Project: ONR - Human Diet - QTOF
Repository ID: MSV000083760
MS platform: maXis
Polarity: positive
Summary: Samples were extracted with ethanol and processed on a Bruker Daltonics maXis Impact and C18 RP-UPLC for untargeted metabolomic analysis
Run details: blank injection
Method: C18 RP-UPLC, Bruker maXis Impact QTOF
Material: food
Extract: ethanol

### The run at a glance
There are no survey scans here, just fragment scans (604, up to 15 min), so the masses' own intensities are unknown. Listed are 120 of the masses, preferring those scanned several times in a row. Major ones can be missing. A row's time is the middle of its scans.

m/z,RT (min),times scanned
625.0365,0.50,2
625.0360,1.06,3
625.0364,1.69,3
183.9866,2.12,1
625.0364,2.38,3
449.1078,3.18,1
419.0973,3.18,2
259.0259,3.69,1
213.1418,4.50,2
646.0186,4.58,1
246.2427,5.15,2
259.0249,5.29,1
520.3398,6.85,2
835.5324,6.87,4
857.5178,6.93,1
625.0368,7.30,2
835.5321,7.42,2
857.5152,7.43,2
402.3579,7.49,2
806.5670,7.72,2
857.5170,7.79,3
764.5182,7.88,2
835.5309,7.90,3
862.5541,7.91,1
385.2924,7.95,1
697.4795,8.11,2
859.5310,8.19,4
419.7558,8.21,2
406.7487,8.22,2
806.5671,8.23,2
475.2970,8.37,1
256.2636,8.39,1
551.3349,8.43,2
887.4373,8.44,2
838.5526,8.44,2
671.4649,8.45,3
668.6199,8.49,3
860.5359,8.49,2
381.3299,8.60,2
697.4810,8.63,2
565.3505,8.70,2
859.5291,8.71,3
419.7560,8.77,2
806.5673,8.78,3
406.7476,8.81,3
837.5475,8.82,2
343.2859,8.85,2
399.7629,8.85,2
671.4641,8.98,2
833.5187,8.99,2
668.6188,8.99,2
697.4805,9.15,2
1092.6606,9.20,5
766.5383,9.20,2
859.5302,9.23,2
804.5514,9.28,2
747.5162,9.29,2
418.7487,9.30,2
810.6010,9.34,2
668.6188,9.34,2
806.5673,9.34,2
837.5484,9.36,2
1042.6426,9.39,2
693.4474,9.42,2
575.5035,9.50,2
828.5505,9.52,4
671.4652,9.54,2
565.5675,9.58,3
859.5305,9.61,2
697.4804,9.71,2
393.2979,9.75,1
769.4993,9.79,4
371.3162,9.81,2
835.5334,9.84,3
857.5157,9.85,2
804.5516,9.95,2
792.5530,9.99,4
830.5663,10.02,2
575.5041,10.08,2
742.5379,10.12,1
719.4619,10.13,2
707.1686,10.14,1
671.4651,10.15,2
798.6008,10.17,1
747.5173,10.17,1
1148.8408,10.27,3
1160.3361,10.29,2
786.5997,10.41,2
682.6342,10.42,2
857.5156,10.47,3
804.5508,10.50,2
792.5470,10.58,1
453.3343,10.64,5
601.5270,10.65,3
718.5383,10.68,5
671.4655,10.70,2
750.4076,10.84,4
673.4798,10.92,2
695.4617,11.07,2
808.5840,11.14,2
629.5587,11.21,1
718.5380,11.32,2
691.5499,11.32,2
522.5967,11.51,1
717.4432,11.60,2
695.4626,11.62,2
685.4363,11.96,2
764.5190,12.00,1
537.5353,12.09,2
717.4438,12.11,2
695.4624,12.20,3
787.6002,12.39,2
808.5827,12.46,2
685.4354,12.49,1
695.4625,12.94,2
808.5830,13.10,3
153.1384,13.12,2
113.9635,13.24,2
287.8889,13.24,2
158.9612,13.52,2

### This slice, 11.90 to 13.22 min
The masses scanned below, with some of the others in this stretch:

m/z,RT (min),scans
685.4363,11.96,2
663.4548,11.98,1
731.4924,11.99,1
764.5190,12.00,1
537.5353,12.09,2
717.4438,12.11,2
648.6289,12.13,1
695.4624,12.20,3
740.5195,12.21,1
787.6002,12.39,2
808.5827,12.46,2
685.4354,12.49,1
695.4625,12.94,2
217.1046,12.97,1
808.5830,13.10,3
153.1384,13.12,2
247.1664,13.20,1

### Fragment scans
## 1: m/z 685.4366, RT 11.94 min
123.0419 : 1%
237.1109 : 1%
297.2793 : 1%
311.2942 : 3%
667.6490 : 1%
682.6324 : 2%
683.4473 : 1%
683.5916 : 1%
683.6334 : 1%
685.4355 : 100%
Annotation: The ion is C42H63NaO4P+. This ion alone may not settle the call.

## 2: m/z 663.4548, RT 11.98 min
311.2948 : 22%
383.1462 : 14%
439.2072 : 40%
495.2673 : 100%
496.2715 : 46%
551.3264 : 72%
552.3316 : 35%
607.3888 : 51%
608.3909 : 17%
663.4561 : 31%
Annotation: Tris(2,4-di-tert-butylphenyl)phosphate, C42H63O4P, [M+H]+, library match (level 2). SMILES CC(C)(C)c1ccc(OP(=O)(Oc2ccc(C(C)(C)C)cc2C(C)(C)C)Oc2ccc(C(C)(C)C)cc2C(C)(C)C)c(C(C)(C)C)c1. Compound class: Organic phosphoric acids and derivatives.
Peak formulas, by exact mass: 495.2673: C30H40O4P+; 551.3264: C34H48O4P+; 607.3888: C38H56O4P+; 663.4561: C42H64O4P+ (precursor)

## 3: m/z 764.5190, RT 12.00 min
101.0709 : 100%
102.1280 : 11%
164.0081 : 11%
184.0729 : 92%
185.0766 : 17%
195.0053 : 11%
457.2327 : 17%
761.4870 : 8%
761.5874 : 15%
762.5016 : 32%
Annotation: The ion is C43H75NO8P+.

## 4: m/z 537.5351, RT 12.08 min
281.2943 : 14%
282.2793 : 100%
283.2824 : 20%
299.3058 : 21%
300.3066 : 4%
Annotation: Tentatively N-[2-(hexadecanoylamino)ethyl]hexadecanamide, CCCCCCCCCCCCCCCC(=O)NCCNC(=O)CCCCCCCCCCCCCCC or a related isomer (C34H68N2O2, [M+H]+). Likely class: Fatty Acyls.
Peak formulas, by exact mass: 281.2943: C18H37N2+; 282.2793: C18H36NO+; 299.3058: C18H39N2O+

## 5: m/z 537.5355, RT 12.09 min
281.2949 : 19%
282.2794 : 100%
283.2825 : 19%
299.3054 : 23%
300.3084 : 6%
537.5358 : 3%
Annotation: Tentatively N-[2-(hexadecanoylamino)ethyl]hexadecanamide, CCCCCCCCCCCCCCCC(=O)NCCNC(=O)CCCCCCCCCCCCCCC or a related isomer (C34H68N2O2, [M+H]+). Likely class: Fatty Acyls.
Peak formulas, by exact mass: 281.2949: C18H37N2+; 282.2794: C18H36NO+; 299.3054: C18H39N2O+; 537.5358: C34H69N2O2+ (precursor)

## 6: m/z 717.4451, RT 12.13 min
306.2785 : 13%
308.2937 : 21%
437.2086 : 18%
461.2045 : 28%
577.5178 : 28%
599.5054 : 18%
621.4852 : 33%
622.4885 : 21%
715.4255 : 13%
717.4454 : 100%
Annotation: Tentative composition C39H67NaO8P+. A better scan would help confirm this.

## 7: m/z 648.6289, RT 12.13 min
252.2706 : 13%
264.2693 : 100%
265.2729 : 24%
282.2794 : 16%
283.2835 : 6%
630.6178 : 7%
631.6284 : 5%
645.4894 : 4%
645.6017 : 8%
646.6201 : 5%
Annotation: Lipid: Cer 18:1;O2/24:1 (C42H81NO3, [M+H]+).
Peak formulas, by exact mass: 264.2693: C18H34N+; 282.2794: C18H36NO+; 630.6178: C42H80NO2+

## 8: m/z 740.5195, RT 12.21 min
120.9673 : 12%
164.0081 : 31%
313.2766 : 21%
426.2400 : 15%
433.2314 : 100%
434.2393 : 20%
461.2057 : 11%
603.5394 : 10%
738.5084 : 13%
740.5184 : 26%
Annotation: Probably PE 34:1, C39H76NO8P, as [M+Na]+.
Peak formulas, by exact mass: 164.0081: C2H8NNaO4P+; 313.2766: C22H35N+•; 426.2400: C20H38NNaO5P+; 433.2314: C19H39NaO7P+; 740.5184: C39H76NNaO8P+ (precursor)

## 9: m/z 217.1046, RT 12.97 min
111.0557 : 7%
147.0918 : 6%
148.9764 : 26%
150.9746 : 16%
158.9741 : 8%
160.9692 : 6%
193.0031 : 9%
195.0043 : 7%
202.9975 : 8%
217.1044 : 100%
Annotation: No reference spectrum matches. Formula: undetermined.

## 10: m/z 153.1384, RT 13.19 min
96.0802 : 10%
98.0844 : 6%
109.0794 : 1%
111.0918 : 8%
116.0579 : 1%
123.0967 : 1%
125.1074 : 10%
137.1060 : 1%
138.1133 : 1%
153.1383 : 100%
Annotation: The ion is C9H17N2+. Likely class: Azepanes.
Peak formulas, by exact mass: 96.0802: C6H10N+; 111.0918: C6H11N2+; 125.1074: C7H13N2+; 153.1383: C9H17N2+ (precursor)

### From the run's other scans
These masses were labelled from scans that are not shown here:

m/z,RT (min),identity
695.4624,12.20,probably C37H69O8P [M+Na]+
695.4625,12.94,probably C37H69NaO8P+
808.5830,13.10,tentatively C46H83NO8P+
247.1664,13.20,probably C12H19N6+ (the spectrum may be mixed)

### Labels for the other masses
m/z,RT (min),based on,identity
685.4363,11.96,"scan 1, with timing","probably [M+Na]+ of the molecule that gives 663.4548 (putatively Tris(2,4-di-tert-butylphenyl)phosphate), usually a lab contaminant"
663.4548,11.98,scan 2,"putatively Tris(2,4-di-tert-butylphenyl)phosphate, C42H63O4P [M+H]+, usually a lab contaminant"
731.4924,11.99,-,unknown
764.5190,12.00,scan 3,probably C43H75NO8P+
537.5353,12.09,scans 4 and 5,"tentatively N-[2-(hexadecanoylamino)ethyl]hexadecanamide or an isomer, C34H68N2O2 [M+H]+, usually a lab contaminant"
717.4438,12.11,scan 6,tentatively C39H67NaO8P+
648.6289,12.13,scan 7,"Cer 18:1;O2/24:1, C42H81NO3 [M+H]+"
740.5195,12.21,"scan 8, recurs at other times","likely PE 34:1, C39H76NO8P [M+Na]+ (perhaps background, or a peak's tail)"
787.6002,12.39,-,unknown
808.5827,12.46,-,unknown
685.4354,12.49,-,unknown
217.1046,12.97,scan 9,unknown
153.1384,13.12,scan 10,C9H17N2+

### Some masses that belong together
- At 11.98 min, 2 masses probably come from one molecule, putatively Tris(2,4-di-tert-butylphenyl)phosphate (C42H63O4P), usually a lab contaminant: 663.4548 [M+H]+ and 685.4363 [M+Na]+.